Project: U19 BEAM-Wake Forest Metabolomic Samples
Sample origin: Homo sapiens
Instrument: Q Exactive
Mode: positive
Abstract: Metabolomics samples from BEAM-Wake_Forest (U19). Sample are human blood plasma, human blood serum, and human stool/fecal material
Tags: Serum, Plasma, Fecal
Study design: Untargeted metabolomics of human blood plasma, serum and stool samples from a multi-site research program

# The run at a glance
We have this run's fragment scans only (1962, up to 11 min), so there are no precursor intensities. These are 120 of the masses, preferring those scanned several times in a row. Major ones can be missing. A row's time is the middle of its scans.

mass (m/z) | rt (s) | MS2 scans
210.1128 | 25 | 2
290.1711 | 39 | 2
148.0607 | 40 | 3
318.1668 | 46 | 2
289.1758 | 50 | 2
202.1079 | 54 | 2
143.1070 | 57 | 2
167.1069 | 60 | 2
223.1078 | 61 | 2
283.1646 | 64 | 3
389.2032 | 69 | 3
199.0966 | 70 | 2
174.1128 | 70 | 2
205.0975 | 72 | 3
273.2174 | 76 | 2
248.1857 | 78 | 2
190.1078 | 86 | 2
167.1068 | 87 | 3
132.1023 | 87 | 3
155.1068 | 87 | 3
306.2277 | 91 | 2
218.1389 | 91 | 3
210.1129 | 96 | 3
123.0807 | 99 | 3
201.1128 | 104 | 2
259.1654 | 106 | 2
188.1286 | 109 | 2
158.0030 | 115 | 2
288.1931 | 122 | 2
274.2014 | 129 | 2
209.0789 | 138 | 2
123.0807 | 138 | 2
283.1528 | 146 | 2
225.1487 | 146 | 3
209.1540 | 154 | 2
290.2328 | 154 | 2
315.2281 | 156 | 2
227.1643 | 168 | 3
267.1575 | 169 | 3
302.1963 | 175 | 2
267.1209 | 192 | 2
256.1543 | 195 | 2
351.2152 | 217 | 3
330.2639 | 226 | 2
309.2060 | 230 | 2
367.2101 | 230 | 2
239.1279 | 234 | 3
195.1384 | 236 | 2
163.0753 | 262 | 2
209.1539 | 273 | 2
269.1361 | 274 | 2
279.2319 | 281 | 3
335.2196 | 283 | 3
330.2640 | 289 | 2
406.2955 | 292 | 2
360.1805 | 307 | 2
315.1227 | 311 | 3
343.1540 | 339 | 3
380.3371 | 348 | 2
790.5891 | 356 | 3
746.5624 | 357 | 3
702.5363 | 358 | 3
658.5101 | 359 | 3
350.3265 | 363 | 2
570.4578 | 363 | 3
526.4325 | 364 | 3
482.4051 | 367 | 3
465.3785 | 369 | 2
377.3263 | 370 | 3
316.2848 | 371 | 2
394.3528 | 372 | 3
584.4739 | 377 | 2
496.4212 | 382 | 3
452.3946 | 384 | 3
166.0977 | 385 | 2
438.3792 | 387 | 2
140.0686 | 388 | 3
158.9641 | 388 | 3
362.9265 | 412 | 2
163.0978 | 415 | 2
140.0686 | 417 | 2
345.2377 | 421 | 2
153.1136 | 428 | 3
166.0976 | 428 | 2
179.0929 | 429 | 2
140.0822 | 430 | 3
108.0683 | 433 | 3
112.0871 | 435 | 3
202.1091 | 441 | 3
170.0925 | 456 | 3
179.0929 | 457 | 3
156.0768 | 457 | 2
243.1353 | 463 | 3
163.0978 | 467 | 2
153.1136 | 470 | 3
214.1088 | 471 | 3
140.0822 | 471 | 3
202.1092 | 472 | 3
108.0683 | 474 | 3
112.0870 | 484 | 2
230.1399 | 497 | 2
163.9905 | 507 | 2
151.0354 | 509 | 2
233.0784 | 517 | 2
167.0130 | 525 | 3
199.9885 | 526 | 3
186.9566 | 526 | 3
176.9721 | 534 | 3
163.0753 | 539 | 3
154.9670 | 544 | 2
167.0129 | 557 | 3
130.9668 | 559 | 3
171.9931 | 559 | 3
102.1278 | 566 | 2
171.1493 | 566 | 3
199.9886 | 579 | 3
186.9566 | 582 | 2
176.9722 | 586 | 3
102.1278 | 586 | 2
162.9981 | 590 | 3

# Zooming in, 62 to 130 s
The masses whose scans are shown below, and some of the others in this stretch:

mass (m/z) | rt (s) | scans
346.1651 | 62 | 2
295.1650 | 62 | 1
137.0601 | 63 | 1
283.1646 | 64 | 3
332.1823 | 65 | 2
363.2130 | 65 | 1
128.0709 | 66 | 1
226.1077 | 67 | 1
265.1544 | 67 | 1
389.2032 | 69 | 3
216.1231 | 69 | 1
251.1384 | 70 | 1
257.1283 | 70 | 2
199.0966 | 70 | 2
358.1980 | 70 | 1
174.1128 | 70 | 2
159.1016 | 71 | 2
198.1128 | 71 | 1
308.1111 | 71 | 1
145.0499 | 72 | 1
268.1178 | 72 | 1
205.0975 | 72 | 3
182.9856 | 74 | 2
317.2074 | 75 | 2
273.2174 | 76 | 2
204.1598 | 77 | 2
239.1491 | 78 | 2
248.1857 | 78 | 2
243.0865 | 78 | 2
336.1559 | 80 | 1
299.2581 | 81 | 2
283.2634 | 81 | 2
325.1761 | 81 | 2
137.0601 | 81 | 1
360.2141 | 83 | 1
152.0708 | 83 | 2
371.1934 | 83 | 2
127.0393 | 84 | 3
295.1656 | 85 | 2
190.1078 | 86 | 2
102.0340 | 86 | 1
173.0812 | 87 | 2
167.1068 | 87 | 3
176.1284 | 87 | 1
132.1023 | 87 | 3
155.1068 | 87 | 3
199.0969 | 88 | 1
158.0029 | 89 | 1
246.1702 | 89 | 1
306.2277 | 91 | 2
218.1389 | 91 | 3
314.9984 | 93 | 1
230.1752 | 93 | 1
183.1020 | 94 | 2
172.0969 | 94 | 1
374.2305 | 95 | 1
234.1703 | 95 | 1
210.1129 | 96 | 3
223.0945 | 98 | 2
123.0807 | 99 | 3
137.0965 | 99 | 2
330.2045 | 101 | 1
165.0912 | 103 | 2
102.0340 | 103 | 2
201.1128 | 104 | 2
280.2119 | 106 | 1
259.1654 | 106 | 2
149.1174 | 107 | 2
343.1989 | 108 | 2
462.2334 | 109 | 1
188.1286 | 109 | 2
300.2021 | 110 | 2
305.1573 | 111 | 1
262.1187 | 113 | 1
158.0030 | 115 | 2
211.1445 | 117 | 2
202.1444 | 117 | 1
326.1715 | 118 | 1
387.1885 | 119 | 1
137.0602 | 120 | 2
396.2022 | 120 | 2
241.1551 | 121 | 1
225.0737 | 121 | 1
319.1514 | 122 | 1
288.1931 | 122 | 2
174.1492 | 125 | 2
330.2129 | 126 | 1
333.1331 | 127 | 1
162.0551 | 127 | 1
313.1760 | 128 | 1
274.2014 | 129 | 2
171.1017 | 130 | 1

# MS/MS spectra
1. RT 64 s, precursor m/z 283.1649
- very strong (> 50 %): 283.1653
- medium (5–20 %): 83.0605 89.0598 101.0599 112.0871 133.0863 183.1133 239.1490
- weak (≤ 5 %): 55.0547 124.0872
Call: Best ion formula, uncertain: C14H23N2O4+. This spectrum alone may not be enough to confirm it. (p = 0.68).
Annotated peaks: 55.0547: C4H7+; 83.0605: C4H7N2+; 101.0599: C5H9O2+; 183.1133: C9H15N2O2+; 283.1653: C14H23N2O4+ precursor

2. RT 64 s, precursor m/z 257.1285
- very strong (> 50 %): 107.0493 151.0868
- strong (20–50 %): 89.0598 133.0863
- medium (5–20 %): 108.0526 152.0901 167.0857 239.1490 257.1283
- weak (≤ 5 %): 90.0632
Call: Best ion formula, uncertain: C15H17N2O2+. This ion alone may not settle the call. (p = 0.58).
Annotated peaks: 107.0493: C7H7O+; 151.0868: C8H11N2O+; 167.0857: C13H11+; 257.1283: C15H17N2O2+ precursor

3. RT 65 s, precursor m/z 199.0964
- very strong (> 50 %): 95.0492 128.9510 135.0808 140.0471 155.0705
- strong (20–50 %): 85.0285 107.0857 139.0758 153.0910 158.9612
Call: Precursor loses CH2O2 to 153.0910, C2H4O2 to 139.0758, CH2O2 + H2O to 135.0808. Small ions: 155.0705 C8H11O3+, 139.0758 C8H11O2+, 135.0808 C9H11O+, 107.0857 C8H11+, 95.0492 C6H7O+, 85.0285 C4H5O2+. No formula scored well. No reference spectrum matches.

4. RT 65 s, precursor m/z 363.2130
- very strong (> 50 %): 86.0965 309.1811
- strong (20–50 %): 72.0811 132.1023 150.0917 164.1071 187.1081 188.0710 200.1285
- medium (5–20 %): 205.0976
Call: Likely formula C16H30N2O7 ([M+H]+, ion C16H31N2O7+). (p = 0.81).
Annotated peaks: 72.0811: C4H10N+; 86.0965: C5H12N+; 132.1023: C6H14NO2+; 150.0917: C9H12NO+; 164.1071: C10H14NO+; 187.1081: C8H15N2O3+; 188.0710: C11H10NO2+; 200.1285: C10H18NO3+; 309.1811: C16H25N2O4+

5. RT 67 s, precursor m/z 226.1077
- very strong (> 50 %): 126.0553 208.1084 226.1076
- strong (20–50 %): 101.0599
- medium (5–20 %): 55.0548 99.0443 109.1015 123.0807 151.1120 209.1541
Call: Likely formula C11H15NO4 ([M+H]+, ion C11H16NO4+). (p = 0.83).
Annotated peaks: 55.0548: C4H7+; 99.0443: C5H7O2+; 101.0599: C5H9O2+; 109.1015: C8H13+; 123.0807: C8H11O+; 126.0553: C6H8NO2+; 151.1120: C10H15O+; 226.1076: C11H16NO4+ precursor

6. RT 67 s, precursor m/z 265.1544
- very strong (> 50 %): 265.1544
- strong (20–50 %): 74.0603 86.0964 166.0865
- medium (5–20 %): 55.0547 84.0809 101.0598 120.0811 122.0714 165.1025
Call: Likely formula C14H20N2O3 ([M+H]+, ion C14H21N2O3+). (p = 0.80).
Ranked candidates for C14H20N2O3 [M+H]+: Valylphenylalanine, CC(C)C(N)C(=O)NC(Cc1ccccc1)C(=O)O, p=0.22; other, p=0.78
Annotated peaks: 55.0547: C4H7+; 74.0603: C3H8NO+; 84.0809: C5H10N+; 86.0964: C5H12N+; 101.0598: C5H9O2+; 120.0811: C8H10N+; 165.1025: C9H13N2O+; 166.0865: C9H12NO2+; 265.1544: C14H21N2O3+ precursor

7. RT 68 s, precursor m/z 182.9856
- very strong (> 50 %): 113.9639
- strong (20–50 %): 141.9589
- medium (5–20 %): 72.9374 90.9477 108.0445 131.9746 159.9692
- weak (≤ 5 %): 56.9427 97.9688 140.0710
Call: Reads as inorganic or metal-containing ion. (p = 0.80)

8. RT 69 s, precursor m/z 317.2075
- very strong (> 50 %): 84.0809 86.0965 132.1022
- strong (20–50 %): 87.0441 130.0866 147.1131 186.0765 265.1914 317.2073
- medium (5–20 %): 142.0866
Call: Likely formula C15H28N2O5 ([M+H]+, ion C15H29N2O5+). (p = 0.77). Likely class: Carboxylic acids and derivatives.
Ranked candidates for C15H28N2O5 [M+H]+: 9-[[(5S)-5-amino-5-carboxypentyl]amino]-9-oxononanoic acid, NC(CCCCNC(=O)CCCCCCCC(=O)O)C(=O)O, p=0.13; 9-[[(1S)-5-amino-1-carboxypentyl]amino]-9-oxononanoic acid, NCCCCC(NC(=O)CCCCCCCC(=O)O)C(=O)O (in silico), p=0.04; other, p=0.83
Annotated peaks: 84.0809: C5H10N+; 86.0965: C5H12N+; 87.0441: C4H7O2+; 130.0866: C6H12NO2+; 132.1022: C6H14NO2+; 142.0866: C7H12NO2+; 147.1131: C6H15N2O2+; 186.0765: C8H12NO4+; 317.2073: C15H29N2O5+ precursor

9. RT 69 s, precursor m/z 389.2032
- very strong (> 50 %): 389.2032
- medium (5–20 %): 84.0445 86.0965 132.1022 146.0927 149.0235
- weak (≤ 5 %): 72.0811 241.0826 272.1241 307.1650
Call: Likely formula C16H28N4O7 ([M+H]+, ion C16H29N4O7+). A better scan would help confirm this. (p = 0.88).
Annotated peaks: 72.0811: C4H10N+; 84.0445: C4H6NO+; 86.0965: C5H12N+; 132.1022: C6H14NO2+; 146.0927: C5H12N3O2+; 149.0235: C8H5O3+; 241.0826: C10H13N2O5+; 272.1241: C11H18N3O5+; 389.2032: C16H29N4O7+ precursor

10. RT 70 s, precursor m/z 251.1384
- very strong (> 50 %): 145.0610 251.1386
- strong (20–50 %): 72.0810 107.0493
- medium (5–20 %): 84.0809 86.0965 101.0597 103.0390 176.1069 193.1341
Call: Best ion formula, uncertain: C13H19N2O3+. (p = 0.69).
Annotated peaks: 72.0810: C4H10N+; 84.0809: C5H10N+; 86.0965: C5H12N+; 101.0597: C5H9O2+; 103.0390: C4H7O3+; 107.0493: C7H7O+; 145.0610: C5H9N2O3+; 176.1069: C11H14NO+; 193.1341: C11H17N2O+; 251.1386: C13H19N2O3+ precursor

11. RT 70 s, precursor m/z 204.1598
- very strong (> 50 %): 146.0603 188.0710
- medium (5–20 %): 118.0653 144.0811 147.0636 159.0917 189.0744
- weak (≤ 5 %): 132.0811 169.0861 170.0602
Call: No formula scored well. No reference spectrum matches.

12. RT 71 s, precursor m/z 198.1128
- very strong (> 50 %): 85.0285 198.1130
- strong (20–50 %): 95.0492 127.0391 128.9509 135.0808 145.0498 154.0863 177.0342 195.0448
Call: Small ions: 154.0863 C8H12NO2+, 135.0808 C9H11O+, 127.0391 C6H7O3+, 95.0492 C6H7O+, 85.0285 C4H5O2+. No formula scored well. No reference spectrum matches.

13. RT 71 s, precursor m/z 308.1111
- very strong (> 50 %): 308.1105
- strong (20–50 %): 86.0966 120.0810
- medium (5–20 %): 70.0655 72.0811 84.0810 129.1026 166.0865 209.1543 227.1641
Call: Likely formula C13H19NO6 ([M+Na]+, ion C13H19NNaO6+). This ion alone may not settle the call. (p = 0.79).
Annotated peaks: 70.0655: C4H8N+; 72.0811: C4H10N+; 84.0810: C5H10N+; 86.0966: C5H12N+; 120.0810: C8H10N+; 166.0865: C9H12NO2+; 308.1105: C13H19NNaO6+ precursor

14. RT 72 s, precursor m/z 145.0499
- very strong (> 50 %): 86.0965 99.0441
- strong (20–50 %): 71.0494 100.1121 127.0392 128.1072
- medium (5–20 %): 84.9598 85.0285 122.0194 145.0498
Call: Precursor loses H2O to 127.0392, CH2O2 to 99.0441, C2H4O2 to 85.0285, C2H2O3 to 71.0494. Small ions: 127.0392 C6H7O3+, 99.0441 C5H7O2+, 85.0285 C4H5O2+, 71.0494 C4H7O+. No formula scored well. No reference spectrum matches.

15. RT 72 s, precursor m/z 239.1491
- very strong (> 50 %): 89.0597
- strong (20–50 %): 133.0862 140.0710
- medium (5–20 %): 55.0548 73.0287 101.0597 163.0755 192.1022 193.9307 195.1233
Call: [M+H]+ of C10H22O6; a weak lead is pentaethylene glycol, OCCOCCOCCOCCOCCO or something close to it. (p = 0.58).
Ranked candidates for C10H22O6 [M+H]+: pentaethylene glycol, OCCOCCOCCOCCOCCO, p=0.43; other, p=0.57
Annotated peaks: 55.0548: C4H7+; 73.0287: C3H5O2+; 89.0597: C4H9O2+; 101.0597: C5H9O2+; 133.0862: C6H13O3+; 195.1233: C8H19O5+

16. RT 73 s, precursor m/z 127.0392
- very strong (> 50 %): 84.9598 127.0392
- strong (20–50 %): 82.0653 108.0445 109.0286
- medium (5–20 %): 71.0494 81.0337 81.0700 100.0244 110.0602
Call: Best ion formula, uncertain: C6H7O3+. A better scan would help confirm this.

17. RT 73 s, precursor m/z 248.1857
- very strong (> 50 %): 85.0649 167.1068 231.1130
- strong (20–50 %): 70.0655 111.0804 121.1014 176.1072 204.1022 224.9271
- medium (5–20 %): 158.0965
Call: Best ion formula, uncertain: C12H26NO4+. A better scan would help confirm this. (p = 0.84).
Annotated peaks: 85.0649: C5H9O+; 111.0804: C7H11O+; 121.1014: C9H13+; 167.1068: C10H15O2+

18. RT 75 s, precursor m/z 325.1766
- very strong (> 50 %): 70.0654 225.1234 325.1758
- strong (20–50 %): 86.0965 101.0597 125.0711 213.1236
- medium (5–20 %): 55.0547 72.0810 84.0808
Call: Likely formula C16H24N2O5 ([M+H]+, ion C16H25N2O5+). A better scan would help confirm this. (p = 0.76).
Annotated peaks: 55.0547: C4H7+; 70.0654: C4H8N+; 72.0810: C4H10N+; 84.0808: C5H10N+; 86.0965: C5H12N+; 101.0597: C5H9O2+; 125.0711: C6H9N2O+; 213.1236: C10H17N2O3+; 225.1234: C11H17N2O3+; 325.1758: C16H25N2O5+ precursor

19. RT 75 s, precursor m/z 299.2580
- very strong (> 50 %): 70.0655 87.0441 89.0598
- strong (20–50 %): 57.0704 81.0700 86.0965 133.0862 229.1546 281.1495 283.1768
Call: Small ions: 133.0862 C6H13O3+, 89.0598 C4H9O2+, 87.0441 C4H7O2+, 86.0965 C5H12N+, 81.0700 C6H9+, 70.0655 C4H8N+, 57.0704 C4H9+. Possible markers: 133.0862 (polyethylene glycol unit), 89.0598 (polyethylene glycol unit), 86.0965 (leucine or isoleucine immonium). No formula scored well. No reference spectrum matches.

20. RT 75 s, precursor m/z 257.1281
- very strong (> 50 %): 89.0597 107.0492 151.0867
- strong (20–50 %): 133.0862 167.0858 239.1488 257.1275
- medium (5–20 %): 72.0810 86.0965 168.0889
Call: Small ions: 151.0867 C8H11N2O+, 133.0862 C6H13O3+, 107.0492 C7H7O+, 89.0597 C4H9O2+, 86.0965 C5H12N+, 72.0810 C4H10N+. Possible markers: 133.0862 (polyethylene glycol unit), 89.0597 (polyethylene glycol unit). No formula scored well. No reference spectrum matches.

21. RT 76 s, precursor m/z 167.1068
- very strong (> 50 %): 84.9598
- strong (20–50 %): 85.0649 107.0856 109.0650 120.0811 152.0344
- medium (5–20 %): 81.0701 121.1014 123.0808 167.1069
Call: Precursor loses CH2O2 to 121.1014, C2H4O2 to 107.0856. Small ions: 123.0808 C8H11O+, 121.1014 C9H13+, 120.0811 C8H10N+, 109.0650 C7H9O+, 107.0856 C8H11+, 85.0649 C5H9O+, 81.0701 C6H9+. Possible markers: 120.0811 (phenylalanine immonium). No formula scored well. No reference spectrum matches.

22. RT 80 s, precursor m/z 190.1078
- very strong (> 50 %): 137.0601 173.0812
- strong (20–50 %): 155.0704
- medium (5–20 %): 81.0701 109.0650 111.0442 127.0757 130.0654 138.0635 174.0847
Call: Likely formula C8H12O4 ([M+NH4]+, ion C8H16NO4+). (p = 0.96).
Annotated peaks: 81.0701: C6H9+; 109.0650: C7H9O+; 111.0442: C6H7O2+; 127.0757: C7H11O2+; 137.0601: C8H9O2+; 155.0704: C8H11O3+; 173.0812: C8H13O4+

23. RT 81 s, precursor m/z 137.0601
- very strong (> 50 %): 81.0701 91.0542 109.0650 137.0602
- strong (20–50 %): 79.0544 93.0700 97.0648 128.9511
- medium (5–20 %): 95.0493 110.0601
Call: Composition C8H9O2+; not identified further. (p = 1.00).
Annotated peaks: 79.0544: C6H7+; 81.0701: C6H9+; 91.0542: C7H7+; 93.0700: C7H9+; 95.0493: C6H7O+; 109.0650: C7H9O+; 137.0602: C8H9O2+ precursor

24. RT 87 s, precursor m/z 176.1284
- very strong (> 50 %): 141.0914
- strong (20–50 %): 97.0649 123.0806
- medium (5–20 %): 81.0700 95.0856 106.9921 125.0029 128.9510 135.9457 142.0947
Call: Likely formula C8H14O3 ([M+NH4]+, ion C8H18NO3+). (p = 0.94).
Ranked candidates for C8H14O3 [M+NH4]+: 5-ethyl-5-[(1R)-1-hydroxyethyl]oxolan-2-one, CCC1(C(C)O)CCC(=O)O1, p=0.05; 4-ethyl-5-oxohexanoic acid, CCC(CCC(=O)O)C(C)=O, p=0.05; 6-(1-hydroxyethyl)-5-methyloxan-2-one, CC(O)C1OC(=O)CCC1C, p=0.04; other, p=0.86
Annotated peaks: 81.0700: C6H9+; 95.0856: C7H11+; 97.0649: C6H9O+; 123.0806: C8H11O+; 141.0914: C8H13O2+

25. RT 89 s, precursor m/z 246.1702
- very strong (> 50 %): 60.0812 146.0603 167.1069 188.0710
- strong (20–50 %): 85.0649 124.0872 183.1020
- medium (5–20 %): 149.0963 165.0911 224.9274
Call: Composition C12H24NO4+; not identified further. A better scan would help confirm this. (p = 0.96).
Annotated peaks: 85.0649: C5H9O+; 149.0963: C10H13O+; 165.0911: C10H13O2+; 167.1069: C10H15O2+; 183.1020: C10H15O3+

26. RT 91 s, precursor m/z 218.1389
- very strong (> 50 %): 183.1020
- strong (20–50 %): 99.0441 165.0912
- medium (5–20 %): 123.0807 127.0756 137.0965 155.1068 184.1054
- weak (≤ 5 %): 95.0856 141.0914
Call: Likely formula C10H16O4 ([M+NH4]+, ion C10H20NO4+). (p = 0.99).
Ranked candidates for C10H16O4 [M+NH4]+: 6,9-dioxo-decanoic acid, CC(=O)CCC(=O)CCCCC(=O)O, p=0.18; other, p=0.82
Annotated peaks: 99.0441: C5H7O2+; 123.0807: C8H11O+; 127.0756: C7H11O2+; 137.0965: C9H13O+; 155.1068: C9H15O2+; 165.0912: C10H13O2+; 183.1020: C10H15O3+

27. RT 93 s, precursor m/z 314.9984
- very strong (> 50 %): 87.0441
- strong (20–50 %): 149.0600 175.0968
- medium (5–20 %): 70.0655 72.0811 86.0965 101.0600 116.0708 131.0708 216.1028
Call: Small ions: 101.0600 C5H9O2+, 87.0441 C4H7O2+, 86.0965 C5H12N+, 72.0811 C4H10N+, 70.0655 C4H8N+. Possible markers: 86.0965 (leucine or isoleucine immonium). No formula scored well. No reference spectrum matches.

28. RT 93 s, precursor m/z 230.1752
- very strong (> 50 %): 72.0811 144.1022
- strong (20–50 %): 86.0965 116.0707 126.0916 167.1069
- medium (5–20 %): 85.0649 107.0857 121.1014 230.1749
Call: Composition C12H24NO3+; not identified further. (p = 0.95).
Annotated peaks: 72.0811: C4H10N+; 85.0649: C5H9O+; 86.0965: C5H12N+; 107.0857: C8H11+; 116.0707: C5H10NO2+; 121.1014: C9H13+; 126.0916: C7H12NO+; 144.1022: C7H14NO2+; 167.1069: C10H15O2+; 230.1749: C12H24NO3+ precursor

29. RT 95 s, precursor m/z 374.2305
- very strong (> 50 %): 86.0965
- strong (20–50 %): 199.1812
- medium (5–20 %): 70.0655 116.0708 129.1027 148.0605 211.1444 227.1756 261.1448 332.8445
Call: [M+H]+ of C17H31N3O6; a weak lead is Ile-Ile-Glu, CCC(C)C(N)C(=O)NC(C(=O)NC(CCC(=O)O)C(=O)O)C(C)CC or something close to it. (p = 0.51).
Ranked candidates for C17H31N3O6 [M+H]+: Ile-Ile-Glu, CCC(C)C(N)C(=O)NC(C(=O)NC(CCC(=O)O)C(=O)O)C(C)CC, p=0.16; Leu-Leu-Glu, CC(C)CC(N)C(=O)NC(CC(C)C)C(=O)NC(CCC(=O)O)C(=O)O, p=0.10; Ile-Leu-Glu, CCC(C)C(N)C(=O)NC(CC(C)C)C(=O)NC(CCC(=O)O)C(=O)O, p=0.07; Leu-Ile-Glu, CCC(C)C(NC(=O)C(N)CC(C)C)C(=O)NC(CCC(=O)O)C(=O)O, p=0.05; other, p=0.62
Annotated peaks: 70.0655: C4H8N+; 86.0965: C5H12N+; 116.0708: C5H10NO2+; 129.1027: C6H13N2O+; 148.0605: C5H10NO4+; 199.1812: C11H23N2O+; 211.1444: C11H19N2O2+; 227.1756: C12H23N2O2+; 261.1448: C11H21N2O5+

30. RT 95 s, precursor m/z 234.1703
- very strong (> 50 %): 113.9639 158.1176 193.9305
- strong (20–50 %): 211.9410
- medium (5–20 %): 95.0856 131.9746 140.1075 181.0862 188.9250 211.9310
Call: Best ion formula, uncertain: C11H24NO4+. A better scan would help confirm this. Some main peaks are unassigned, so the spectrum may be mixed.

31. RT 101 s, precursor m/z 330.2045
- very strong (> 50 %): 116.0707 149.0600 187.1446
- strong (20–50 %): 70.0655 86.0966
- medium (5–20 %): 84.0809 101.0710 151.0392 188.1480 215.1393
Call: Small ions: 116.0707 C5H10NO2+, 101.0710 C4H9N2O+, 86.0966 C5H12N+, 84.0809 C5H10N+, 70.0655 C4H8N+. Possible markers: 86.0966 (leucine or isoleucine immonium), 84.0809 (lysine or pipecolate immonium), 70.0655 (proline immonium). No formula scored well. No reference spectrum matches.

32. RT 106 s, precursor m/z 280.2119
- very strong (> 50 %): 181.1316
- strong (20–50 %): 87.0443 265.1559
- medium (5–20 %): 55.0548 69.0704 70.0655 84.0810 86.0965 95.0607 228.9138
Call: Small ions: 95.0607 C5H7N2+, 86.0965 C5H12N+, 70.0655 C4H8N+, 69.0704 C5H9+, 55.0548 C4H7+. No formula scored well. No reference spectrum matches.

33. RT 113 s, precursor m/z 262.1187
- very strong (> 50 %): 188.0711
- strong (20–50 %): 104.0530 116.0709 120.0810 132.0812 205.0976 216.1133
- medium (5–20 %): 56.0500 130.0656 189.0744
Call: [M+H]+ of C13H15N3O3; a weak lead is Glycyl-tryptophan, NCC(=O)NC(Cc1c[nH]c2ccccc12)C(=O)O or something close to it. (p = 0.69). Likely class: Carboxylic acids and derivatives.
Annotated peaks: 56.0500: C3H6N+; 116.0709: C5H10NO2+; 120.0810: C8H10N+; 130.0656: C9H8N+; 132.0812: C9H10N+; 188.0711: C11H10NO2+; 205.0976: C11H13N2O2+; 216.1133: C12H14N3O+

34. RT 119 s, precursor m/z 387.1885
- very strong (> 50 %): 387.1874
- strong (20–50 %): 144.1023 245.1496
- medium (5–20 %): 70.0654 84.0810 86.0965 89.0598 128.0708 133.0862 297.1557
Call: Best ion formula, uncertain: C16H27N4O7+. A better scan would help confirm this. (p = 0.76).
Annotated peaks: 70.0654: C4H8N+; 84.0810: C5H10N+; 86.0965: C5H12N+; 89.0598: C4H9O2+; 128.0708: C6H10NO2+; 133.0862: C6H13O3+; 144.1023: C7H14NO2+; 245.1496: C11H21N2O4+; 297.1557: C13H21N4O4+; 387.1874: C16H27N4O7+ precursor

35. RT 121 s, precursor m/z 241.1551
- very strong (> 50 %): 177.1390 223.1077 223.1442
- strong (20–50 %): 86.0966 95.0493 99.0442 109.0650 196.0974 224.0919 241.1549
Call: Likely formula C12H20N2O3 ([M+H]+, ion C12H21N2O3+). (p = 0.82).
Annotated peaks: 86.0966: C5H12N+; 95.0493: C6H7O+; 99.0442: C5H7O2+; 109.0650: C7H9O+; 177.1390: C11H17N2+; 196.0974: C10H14NO3+; 223.1442: C12H19N2O2+; 241.1549: C12H21N2O3+ precursor

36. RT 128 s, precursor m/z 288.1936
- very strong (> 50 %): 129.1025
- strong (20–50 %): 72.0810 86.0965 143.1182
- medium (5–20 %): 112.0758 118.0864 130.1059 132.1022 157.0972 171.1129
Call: Small ions: 171.1129 C8H15N2O2+, 157.0972 C7H13N2O2+, 143.1182 C7H15N2O+, 132.1022 C6H14NO2+, 129.1025 C6H13N2O+, 118.0864 C5H12NO2+, 112.0758 C6H10NO+, 86.0965 C5H12N+, 72.0810 C4H10N+. Possible markers: 86.0965 (leucine or isoleucine immonium). No formula scored well. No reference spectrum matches.

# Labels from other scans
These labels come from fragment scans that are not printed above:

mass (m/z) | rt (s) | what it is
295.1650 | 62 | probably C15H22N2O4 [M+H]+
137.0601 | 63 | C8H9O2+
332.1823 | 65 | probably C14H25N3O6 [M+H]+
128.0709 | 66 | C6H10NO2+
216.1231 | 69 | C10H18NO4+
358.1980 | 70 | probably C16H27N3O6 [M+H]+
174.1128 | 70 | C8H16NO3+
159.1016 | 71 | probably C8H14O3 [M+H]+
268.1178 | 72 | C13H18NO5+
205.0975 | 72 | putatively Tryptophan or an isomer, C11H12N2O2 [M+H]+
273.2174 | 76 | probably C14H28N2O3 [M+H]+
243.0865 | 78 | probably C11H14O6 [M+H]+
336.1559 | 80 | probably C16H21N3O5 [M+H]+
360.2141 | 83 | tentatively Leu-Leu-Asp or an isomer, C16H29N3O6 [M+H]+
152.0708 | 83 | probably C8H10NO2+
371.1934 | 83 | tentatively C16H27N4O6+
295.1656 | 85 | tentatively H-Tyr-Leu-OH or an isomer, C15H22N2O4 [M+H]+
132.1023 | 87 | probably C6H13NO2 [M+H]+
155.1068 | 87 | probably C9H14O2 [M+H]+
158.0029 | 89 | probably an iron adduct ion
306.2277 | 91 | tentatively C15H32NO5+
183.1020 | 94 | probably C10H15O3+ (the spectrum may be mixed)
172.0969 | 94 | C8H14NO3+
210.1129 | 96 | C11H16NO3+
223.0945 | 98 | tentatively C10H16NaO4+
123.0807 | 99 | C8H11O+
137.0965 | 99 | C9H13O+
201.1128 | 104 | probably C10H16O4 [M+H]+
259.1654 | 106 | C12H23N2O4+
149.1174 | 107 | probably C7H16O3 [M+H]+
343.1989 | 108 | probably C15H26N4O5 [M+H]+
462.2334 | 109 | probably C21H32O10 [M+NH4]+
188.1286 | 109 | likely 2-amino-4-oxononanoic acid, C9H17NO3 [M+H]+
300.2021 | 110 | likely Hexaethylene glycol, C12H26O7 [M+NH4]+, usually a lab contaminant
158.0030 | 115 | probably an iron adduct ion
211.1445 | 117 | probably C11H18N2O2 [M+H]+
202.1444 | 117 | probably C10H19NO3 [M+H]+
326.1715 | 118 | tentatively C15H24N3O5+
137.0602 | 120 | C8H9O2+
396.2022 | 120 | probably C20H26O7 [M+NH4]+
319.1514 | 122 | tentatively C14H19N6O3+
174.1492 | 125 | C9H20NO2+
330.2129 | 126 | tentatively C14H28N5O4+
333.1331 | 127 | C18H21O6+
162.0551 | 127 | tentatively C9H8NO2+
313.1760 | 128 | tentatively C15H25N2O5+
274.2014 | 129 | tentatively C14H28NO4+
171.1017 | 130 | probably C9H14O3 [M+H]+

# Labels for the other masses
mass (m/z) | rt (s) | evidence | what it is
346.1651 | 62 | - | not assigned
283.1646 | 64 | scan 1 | tentatively C14H23N2O4+
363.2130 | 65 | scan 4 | probably C16H30N2O7 [M+H]+
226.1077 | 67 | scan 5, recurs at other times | probably C11H15NO4 [M+H]+ (perhaps background, or a peak's tail)
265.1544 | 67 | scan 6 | probably C14H20N2O3 [M+H]+
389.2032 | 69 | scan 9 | probably C16H28N4O7 [M+H]+
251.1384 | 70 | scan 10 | tentatively C13H19N2O3+
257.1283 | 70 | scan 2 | tentatively C15H17N2O2+
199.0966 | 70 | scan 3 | not assigned
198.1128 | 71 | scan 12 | not assigned
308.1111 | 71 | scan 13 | probably C13H19NO6 [M+Na]+
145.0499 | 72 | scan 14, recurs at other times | not assigned (perhaps background, or a peak's tail)
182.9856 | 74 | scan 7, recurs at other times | probably an inorganic or metal-containing ion (perhaps background, or a peak's tail)
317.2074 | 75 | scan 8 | probably C15H28N2O5 [M+H]+
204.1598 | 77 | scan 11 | not assigned
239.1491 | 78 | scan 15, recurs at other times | tentatively pentaethylene glycol or an isomer, C10H22O6 [M+H]+, usually a lab contaminant (perhaps background, or a peak's tail)
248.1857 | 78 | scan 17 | tentatively C12H26NO4+
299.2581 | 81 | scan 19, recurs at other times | not assigned (perhaps background, or a peak's tail)
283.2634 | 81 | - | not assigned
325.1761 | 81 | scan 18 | probably C16H24N2O5 [M+H]+
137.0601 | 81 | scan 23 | C8H9O2+
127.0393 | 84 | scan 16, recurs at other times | tentatively C6H7O3+ (perhaps background, or a peak's tail)
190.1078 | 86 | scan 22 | probably C8H12O4 [M+NH4]+
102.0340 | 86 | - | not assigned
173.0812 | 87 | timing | probably [M+H]+ of the molecule that gives 190.1078 (C8H12O4)
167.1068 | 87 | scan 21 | not assigned
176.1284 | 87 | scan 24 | probably C8H14O3 [M+NH4]+
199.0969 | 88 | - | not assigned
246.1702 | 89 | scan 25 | probably C12H24NO4+
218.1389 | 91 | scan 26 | probably C10H16O4 [M+NH4]+
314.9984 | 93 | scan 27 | not assigned
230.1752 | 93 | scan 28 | C12H24NO3+
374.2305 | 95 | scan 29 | tentatively Ile-Ile-Glu or an isomer, C17H31N3O6 [M+H]+
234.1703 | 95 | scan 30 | tentatively C11H24NO4+ (the spectrum may be mixed)
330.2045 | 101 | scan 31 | not assigned
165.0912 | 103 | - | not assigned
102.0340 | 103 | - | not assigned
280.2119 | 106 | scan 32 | not assigned
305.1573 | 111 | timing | probably [M+Na]+ of the molecule that gives 300.2021 (likely Hexaethylene glycol), usually a lab contaminant
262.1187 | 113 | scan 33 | tentatively Glycyl-tryptophan or an isomer, C13H15N3O3 [M+H]+
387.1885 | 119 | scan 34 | tentatively C16H27N4O7+
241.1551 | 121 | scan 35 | probably C12H20N2O3 [M+H]+
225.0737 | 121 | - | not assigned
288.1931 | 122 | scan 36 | not assigned

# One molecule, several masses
- At 86 s, 2 masses probably come from one molecule, C8H12O4: 190.1078 [M+NH4]+ and 173.0812 [M+H]+.
- At 110 s, 2 masses probably come from one molecule, likely Hexaethylene glycol (C12H26O7), usually a lab contaminant: 300.2021 [M+NH4]+ and 305.1573 [M+Na]+.